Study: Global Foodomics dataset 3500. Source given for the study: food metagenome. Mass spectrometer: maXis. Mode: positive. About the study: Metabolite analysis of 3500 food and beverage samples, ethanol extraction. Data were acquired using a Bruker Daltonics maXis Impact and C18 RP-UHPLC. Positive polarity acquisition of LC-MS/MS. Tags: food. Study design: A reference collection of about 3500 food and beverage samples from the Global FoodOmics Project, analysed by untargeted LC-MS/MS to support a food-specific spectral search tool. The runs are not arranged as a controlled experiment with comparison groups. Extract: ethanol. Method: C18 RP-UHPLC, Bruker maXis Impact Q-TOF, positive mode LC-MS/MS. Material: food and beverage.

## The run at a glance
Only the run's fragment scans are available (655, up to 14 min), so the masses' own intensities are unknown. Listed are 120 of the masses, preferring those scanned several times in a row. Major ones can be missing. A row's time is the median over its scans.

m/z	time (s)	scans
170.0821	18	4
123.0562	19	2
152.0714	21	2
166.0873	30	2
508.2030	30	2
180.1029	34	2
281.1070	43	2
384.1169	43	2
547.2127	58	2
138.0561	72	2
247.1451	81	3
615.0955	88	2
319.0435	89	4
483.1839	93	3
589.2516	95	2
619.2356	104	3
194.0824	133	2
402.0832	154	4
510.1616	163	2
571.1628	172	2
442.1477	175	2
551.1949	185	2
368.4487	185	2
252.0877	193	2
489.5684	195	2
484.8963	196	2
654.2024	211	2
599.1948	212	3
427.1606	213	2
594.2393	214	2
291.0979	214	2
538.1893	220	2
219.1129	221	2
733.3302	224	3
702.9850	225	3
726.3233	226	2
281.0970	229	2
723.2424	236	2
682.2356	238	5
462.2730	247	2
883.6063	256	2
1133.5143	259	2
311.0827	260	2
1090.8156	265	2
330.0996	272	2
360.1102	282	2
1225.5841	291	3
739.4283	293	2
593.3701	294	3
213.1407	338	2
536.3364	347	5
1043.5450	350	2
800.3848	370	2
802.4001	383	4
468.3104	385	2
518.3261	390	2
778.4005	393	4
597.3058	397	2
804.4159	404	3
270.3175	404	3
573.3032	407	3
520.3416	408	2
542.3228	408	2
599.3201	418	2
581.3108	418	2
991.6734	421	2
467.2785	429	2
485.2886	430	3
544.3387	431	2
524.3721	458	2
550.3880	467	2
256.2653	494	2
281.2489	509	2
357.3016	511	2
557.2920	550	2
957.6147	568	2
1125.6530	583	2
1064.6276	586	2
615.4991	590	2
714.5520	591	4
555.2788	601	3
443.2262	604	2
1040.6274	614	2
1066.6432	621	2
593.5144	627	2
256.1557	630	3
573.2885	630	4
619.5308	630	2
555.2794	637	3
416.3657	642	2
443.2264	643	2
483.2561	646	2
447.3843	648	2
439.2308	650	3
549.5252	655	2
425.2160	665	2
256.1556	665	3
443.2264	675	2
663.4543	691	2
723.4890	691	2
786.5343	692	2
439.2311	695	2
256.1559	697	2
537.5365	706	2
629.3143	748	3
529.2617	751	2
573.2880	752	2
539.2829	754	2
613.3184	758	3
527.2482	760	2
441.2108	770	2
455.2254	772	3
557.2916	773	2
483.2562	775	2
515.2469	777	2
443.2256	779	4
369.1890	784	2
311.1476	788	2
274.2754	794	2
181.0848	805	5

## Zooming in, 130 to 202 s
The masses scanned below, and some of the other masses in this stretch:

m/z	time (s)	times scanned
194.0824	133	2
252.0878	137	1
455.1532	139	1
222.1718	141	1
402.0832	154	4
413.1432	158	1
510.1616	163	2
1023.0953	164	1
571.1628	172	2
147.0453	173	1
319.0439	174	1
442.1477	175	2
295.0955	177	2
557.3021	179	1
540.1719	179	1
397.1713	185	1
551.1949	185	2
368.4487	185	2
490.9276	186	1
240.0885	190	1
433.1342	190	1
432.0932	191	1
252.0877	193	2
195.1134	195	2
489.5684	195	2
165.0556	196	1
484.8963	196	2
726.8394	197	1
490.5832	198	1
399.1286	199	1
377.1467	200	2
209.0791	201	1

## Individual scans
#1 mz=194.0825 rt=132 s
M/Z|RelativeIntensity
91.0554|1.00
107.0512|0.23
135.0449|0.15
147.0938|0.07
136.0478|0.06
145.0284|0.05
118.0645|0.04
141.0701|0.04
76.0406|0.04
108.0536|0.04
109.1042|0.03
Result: Best ion formula, uncertain: C10H12NO3+. A better scan would help confirm this.
Peaks: 76.0406 C2H6NO2+; 91.0554 C7H7+; 135.0449 C8H7O2+ (C2H5NO lost)

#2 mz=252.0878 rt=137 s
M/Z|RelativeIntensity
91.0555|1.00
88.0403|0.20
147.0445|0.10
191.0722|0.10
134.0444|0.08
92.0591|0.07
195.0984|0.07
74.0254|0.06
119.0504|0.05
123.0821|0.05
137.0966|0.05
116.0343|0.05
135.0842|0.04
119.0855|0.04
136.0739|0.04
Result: Level 3: C12H13NO5 | [M+H]+ | Phenylacetylaspartic acid or isomer | O=C(O)CC(NC(=O)Cc1ccccc1)C(=O)O. Compound class: Organic acids and derivatives > Carboxylic acids and derivatives.
Peaks: 88.0403 C3H6NO2+; 91.0555 C7H7+; 116.0343 C4H6NO3+

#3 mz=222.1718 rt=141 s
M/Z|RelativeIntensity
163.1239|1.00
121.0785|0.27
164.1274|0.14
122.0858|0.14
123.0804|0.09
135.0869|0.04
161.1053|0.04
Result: C11H20N5+; most likely C11H19N5 as [M+H]+. No structure assigned. Likely class: Diazines.
Peaks: 122.0858 C7H10N2+•; 163.1239 C10H15N2+ (CH5N3 lost)

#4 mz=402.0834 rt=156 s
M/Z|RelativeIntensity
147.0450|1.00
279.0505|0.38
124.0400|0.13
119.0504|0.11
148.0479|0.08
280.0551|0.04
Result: C19H16NO9+; most likely C19H15NO9 as [M+H]+. No structure assigned. Likely class: Carboxylic acids and derivatives.
Peaks: 119.0504 C8H7O+; 124.0400 C6H6NO2+; 147.0450 C9H7O2+; 279.0505 C13H11O7+
Candidates for C19H15NO9 [M+H]+, with the chance of each: O=C(C=Cc1ccc(O)cc1)OC(C(=O)O)C(OC(=O)c1cccnc1)C(=O)O (in silico): 0.21; not listed: 0.79

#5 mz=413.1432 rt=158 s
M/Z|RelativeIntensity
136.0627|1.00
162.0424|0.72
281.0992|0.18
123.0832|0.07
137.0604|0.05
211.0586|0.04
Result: [M+H]+ of C15H20N6O8, probably N6-Threonylcarbamoyladenosine, CC(O)C(NC(=O)Nc1ncnc2c1ncn2C1OC(CO)C(O)C1O)C(=O)O. Likely class: Purine nucleosides.
Peaks: 136.0627 C5H6N5+ protonated adenine; 137.0604 C8H9O2+; 162.0424 C6H4N5O+
Candidates for C15H20N6O8 [M+H]+, with the chance of each: N6-Threonylcarbamoyladenosine, CC(O)C(NC(=O)Nc1ncnc2c1ncn2C1OC(CO)C(O)C1O)C(=O)O: 0.75; not listed: 0.25

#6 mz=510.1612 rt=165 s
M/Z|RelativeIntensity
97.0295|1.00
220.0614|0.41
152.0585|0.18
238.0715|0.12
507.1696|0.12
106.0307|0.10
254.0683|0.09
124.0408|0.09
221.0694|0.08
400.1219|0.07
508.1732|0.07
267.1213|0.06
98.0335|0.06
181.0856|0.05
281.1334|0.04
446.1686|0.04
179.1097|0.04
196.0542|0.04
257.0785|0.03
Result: C23H28NO12+; most likely C23H27NO12 as [M+H]+. No structure assigned. Likely class: Organooxygen compounds.
Peaks: 97.0295 C5H5O2+; 106.0307 C6H4NO+; 124.0408 C6H6NO2+; 220.0614 C11H10NO4+; 238.0715 C11H12NO5+; 254.0683 C11H12NO6+; 281.1334 C22H17+
Candidates for C23H27NO12 [M+H]+, with the chance of each: O=C(OCC1(O)COC(OC2C(Oc3ccc(O)cc3)OC(CO)C(O)C2O)C1O)c1cccnc1 (in silico): 0.22; not listed: 0.78

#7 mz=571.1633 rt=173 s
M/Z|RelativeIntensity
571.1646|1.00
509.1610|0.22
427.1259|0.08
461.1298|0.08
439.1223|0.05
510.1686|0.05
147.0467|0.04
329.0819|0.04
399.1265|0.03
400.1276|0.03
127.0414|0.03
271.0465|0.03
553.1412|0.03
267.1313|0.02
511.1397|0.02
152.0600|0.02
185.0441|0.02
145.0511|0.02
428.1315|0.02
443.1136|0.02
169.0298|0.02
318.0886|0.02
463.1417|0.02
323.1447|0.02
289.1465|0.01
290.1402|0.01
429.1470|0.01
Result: Best ion formula, uncertain: C23H32NaO15+. A better scan would help confirm this.

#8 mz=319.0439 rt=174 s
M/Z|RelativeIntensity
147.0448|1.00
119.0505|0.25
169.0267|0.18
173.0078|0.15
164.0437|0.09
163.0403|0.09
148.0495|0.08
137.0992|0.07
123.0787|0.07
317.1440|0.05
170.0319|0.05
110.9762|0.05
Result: [M+Na]+ of C13H12O8; a weak lead is Coutaric acid, O=C(C=Cc1ccc(O)cc1)OC(C(=O)O)C(O)C(=O)O or something close to it. Likely class: Cinnamic acids and derivatives.
Peaks: 119.0505 C8H7O+; 147.0448 C9H7O2+; 163.0403 C9H7O3+; 169.0267 C9H6NaO2+; 173.0078 C4H6NaO6+
Candidates for C13H12O8 [M+Na]+, with the chance of each: Coutaric acid, O=C(C=Cc1ccc(O)cc1)OC(C(=O)O)C(O)C(=O)O: 0.42; O=C(C=Cc1ccc(O)cc1)OC(=O)C(O)C(O)C(=O)O: 0.03; not listed: 0.55

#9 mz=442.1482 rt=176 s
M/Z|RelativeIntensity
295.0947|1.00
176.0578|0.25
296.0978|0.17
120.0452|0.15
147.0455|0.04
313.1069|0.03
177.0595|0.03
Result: [M+H]+, C19H19N7O6, n1c(N)[nH]c2ncc(CNc3ccc(C(=O)NC(CCC(=O)O)C(=O)O)cc3)nc2c1=O, folic acid [level 2].
Peaks: 120.0452 C7H6NO+; 313.1069 C14H13N6O3+

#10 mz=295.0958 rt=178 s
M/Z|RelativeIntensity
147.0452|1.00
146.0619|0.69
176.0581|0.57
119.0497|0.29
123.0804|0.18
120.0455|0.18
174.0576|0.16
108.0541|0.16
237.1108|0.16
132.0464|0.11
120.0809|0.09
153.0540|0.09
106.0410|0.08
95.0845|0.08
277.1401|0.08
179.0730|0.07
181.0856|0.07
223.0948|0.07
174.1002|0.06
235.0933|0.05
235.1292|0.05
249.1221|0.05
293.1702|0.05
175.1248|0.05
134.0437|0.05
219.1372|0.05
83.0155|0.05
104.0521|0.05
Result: C13H15N2O6+; most likely C13H14N2O6 as [M+H]+. No structure assigned.
Peaks: 119.0497 C8H7O+; 120.0455 C7H6NO+; 120.0809 C8H10N+; 132.0464 C8H6NO+; 146.0619 C9H8NO+; 147.0452 C9H7O2+; 174.0576 C10H8NO2+

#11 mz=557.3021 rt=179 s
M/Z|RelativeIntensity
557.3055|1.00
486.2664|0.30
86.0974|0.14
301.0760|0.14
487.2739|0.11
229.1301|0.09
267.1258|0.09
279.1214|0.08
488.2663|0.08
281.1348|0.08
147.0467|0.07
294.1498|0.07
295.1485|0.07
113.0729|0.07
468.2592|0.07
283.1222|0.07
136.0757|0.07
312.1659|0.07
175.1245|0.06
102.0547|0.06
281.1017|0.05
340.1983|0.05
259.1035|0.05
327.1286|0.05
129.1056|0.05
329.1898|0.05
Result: Small ions: 113.0729 C5H9N2O+, 102.0547 C4H8NO2+, 86.0974 C5H12N+.

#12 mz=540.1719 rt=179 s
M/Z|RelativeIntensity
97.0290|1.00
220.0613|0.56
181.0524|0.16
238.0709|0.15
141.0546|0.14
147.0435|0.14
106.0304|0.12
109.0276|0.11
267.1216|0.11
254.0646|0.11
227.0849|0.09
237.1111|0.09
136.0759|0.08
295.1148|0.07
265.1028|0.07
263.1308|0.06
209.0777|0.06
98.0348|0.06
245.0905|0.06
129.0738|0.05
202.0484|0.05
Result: C24H30NO13+; most likely C24H29NO13 as [M+H]+. No structure assigned. Likely class: Organooxygen compounds.
Peaks: 97.0290 C5H5O2+; 106.0304 C6H4NO+; 136.0759 C8H10NO+; 220.0613 C11H10NO4+; 245.0905 C7H17O9+; 263.1308 C15H19O4+; 265.1028 C21H13+; 295.1148 C22H15O+

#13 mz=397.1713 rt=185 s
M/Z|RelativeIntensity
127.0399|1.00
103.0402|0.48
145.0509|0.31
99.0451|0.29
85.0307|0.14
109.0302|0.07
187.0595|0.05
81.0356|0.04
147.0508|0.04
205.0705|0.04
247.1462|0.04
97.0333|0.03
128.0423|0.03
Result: C16H29O11+; most likely C16H28O11 as [M+H]+. No structure assigned. Likely class: Saccharolipids.
Peaks: 99.0451 C5H7O2+; 103.0402 C4H7O3+; 109.0302 C6H5O2+; 127.0399 C6H7O3+; 145.0509 C6H9O4+

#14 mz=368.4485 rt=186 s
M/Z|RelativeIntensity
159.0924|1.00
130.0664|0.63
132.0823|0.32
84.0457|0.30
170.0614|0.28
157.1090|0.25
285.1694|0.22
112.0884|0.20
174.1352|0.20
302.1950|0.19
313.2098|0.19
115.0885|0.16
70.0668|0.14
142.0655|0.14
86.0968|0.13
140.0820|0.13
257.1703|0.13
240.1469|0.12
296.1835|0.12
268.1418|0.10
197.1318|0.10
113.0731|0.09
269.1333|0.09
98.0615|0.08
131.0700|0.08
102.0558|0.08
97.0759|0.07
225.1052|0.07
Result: Small ions: 159.0924 C10H11N2+, 132.0823 C9H10N+, 130.0664 C9H8N+, 115.0885 C5H11N2O+, 102.0558 C4H8NO2+, 98.0615 C5H8NO+, 86.0968 C5H12N+, 84.0457 C4H6NO+, 70.0668 C4H8N+.

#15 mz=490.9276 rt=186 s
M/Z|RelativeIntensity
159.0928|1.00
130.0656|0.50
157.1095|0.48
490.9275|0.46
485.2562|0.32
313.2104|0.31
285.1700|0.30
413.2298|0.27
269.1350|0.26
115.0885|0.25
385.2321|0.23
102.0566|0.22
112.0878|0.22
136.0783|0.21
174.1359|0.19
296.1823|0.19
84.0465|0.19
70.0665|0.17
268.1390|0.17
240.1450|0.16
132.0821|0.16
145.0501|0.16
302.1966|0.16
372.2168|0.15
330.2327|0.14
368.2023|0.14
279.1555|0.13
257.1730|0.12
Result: Small ions: 174.1359 C6H16N5O+, 159.0928 C10H11N2+, 132.0821 C9H10N+, 130.0656 C9H8N+, 115.0885 C5H11N2O+, 102.0566 C4H8NO2+, 70.0665 C4H8N+.

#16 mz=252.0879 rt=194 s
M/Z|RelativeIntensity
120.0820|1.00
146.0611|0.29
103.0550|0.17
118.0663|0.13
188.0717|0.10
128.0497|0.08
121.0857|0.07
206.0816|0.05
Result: Tentatively n-carboxyacetyl-d-phenylalanine, O=C(O)CC(=O)NC(Cc1ccccc1)C(=O)O (C12H13NO5, [M+H]+).
Peaks: 103.0550 C8H7+; 118.0663 C8H8N+; 120.0820 C8H10N+; 128.0497 C9H6N+; 146.0611 C9H8NO+; 188.0717 C11H10NO2+ (CH2O2 + H2O lost); 206.0816 C11H12NO3+ (CH2O2 lost)
Candidates for C12H13NO5 [M+H]+, with the chance of each: n-carboxyacetyl-d-phenylalanine, O=C(O)CC(=O)NC(Cc1ccccc1)C(=O)O: 0.52; not listed: 0.48

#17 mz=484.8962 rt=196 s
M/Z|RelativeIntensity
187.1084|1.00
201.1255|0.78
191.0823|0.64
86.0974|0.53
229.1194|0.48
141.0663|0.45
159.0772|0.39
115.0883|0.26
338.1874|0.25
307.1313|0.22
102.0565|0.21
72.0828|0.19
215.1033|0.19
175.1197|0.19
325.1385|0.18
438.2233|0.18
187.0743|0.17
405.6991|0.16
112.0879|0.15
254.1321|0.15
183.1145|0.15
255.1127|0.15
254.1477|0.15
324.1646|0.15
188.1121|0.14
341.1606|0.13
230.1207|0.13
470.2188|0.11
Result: Small ions: 159.0772 C6H11N2O3+, 141.0663 C6H9N2O2+, 115.0883 C5H11N2O+, 102.0565 C4H8NO2+, 86.0974 C5H12N+.

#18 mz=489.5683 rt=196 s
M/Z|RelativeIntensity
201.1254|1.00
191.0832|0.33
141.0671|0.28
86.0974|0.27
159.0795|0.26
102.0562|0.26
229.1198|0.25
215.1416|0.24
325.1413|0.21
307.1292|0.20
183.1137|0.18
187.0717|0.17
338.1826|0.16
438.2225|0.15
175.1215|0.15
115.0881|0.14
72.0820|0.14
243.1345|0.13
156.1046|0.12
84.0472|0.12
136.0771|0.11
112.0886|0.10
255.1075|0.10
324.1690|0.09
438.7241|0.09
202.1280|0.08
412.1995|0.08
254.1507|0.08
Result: Small ions: 115.0881 C5H11N2O+, 102.0562 C4H8NO2+, 86.0974 C5H12N+, 72.0820 C4H10N+.

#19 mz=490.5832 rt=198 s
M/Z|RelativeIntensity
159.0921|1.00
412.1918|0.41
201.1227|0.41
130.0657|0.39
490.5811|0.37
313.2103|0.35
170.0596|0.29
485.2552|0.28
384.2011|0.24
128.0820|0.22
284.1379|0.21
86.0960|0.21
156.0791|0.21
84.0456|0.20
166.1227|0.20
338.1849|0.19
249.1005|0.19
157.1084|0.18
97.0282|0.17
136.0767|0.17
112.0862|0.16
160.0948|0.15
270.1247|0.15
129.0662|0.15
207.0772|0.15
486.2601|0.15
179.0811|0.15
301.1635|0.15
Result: Small ions: 130.0657 C9H8N+, 84.0456 C4H6NO+.

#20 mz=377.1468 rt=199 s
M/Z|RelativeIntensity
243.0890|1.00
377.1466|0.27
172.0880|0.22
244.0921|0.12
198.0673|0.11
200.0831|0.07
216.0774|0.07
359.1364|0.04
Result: Level 2: Riboflavin | C17H20N4O6 | [M+H]+ | Cc1cc2nc3c(=O)[nH]c(=O)nc-3n(CC(O)C(O)C(O)CO)c2cc1C. Class: Organoheterocyclic compounds > Pteridines and derivatives.
Peaks: 172.0880 C10H10N3+; 198.0673 C11H8N3O+; 200.0831 C11H10N3O+; 359.1364 C17H19N4O5+ (H2O lost); 377.1466 precursor

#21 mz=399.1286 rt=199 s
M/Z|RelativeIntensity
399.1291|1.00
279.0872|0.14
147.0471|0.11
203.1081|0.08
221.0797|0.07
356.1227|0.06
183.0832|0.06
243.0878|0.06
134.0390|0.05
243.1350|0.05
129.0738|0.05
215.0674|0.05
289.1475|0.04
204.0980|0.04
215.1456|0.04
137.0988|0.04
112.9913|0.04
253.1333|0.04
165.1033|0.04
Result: Elutes with scan 20, and together they fit one molecule, C17H20N4O6, as [M+H]+ there and [M+Na]+ here. Tentatively Riboflavin, Cc1cc2nc3c(=O)[nH]c(=O)nc-3n(CC(O)C(O)C(O)CO)c2cc1C (C17H20N4O6, [M+Na]+). A better scan would help confirm this.
Peaks: 165.1033 C9H13N2O+; 183.0832 C13H11O+; 203.1081 C13H15O2+; 215.0674 C8H11N2O5+; 215.1456 C15H19O+; 356.1227 C16H19N3NaO5+ (HNCO lost); 399.1291 precursor
Candidates for C17H20N4O6 [M+Na]+, with the chance of each: Riboflavin, Cc1cc2nc3c(=O)[nH]c(=O)nc-3n(CC(O)C(O)C(O)CO)c2cc1C: 0.60; Cc1ccc2c(nc3c(=O)[nH]c(=O)nc-3n2CC(O)C(O)C(O)CO)c1C: 0.03; not listed: 0.37

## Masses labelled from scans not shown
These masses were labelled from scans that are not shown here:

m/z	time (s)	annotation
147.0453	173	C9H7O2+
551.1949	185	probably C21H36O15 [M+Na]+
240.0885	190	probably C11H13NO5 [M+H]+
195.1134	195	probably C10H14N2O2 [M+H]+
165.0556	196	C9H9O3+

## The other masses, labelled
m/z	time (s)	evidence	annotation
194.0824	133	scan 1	tentatively C10H12NO3+
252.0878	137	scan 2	tentatively Phenylacetylaspartic acid or an isomer, C12H13NO5 [M+H]+
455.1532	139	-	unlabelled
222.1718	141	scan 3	probably C11H19N5 [M+H]+
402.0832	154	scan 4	probably C19H15NO9 [M+H]+
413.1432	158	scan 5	likely N6-Threonylcarbamoyladenosine, C15H20N6O8 [M+H]+
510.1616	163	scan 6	probably C23H27NO12 [M+H]+
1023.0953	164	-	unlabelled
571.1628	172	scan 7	tentatively C23H32NaO15+
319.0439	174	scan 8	tentatively Coutaric acid or an isomer, C13H12O8 [M+Na]+
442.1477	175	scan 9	putatively folic acid, C19H19N7O6 [M+H]+
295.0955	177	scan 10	probably C13H14N2O6 [M+H]+
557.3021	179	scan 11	unlabelled
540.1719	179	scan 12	probably C24H29NO13 [M+H]+
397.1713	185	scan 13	probably C16H28O11 [M+H]+
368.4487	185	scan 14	unlabelled
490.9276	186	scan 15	unlabelled
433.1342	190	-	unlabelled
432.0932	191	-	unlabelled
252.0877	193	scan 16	tentatively n-carboxyacetyl-d-phenylalanine, C12H13NO5 [M+H]+
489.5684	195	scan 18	unlabelled
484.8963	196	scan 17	unlabelled
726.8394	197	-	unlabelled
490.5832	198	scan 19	unlabelled
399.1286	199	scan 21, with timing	probably [M+Na]+ of the molecule that gives 377.1467 (putatively Riboflavin)
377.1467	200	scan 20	putatively Riboflavin, C17H20N4O6 [M+H]+
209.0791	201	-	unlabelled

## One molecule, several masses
- At 200 s, 2 masses probably come from one molecule, putatively Riboflavin (C17H20N4O6): 377.1467 [M+H]+ and 399.1286 [M+Na]+.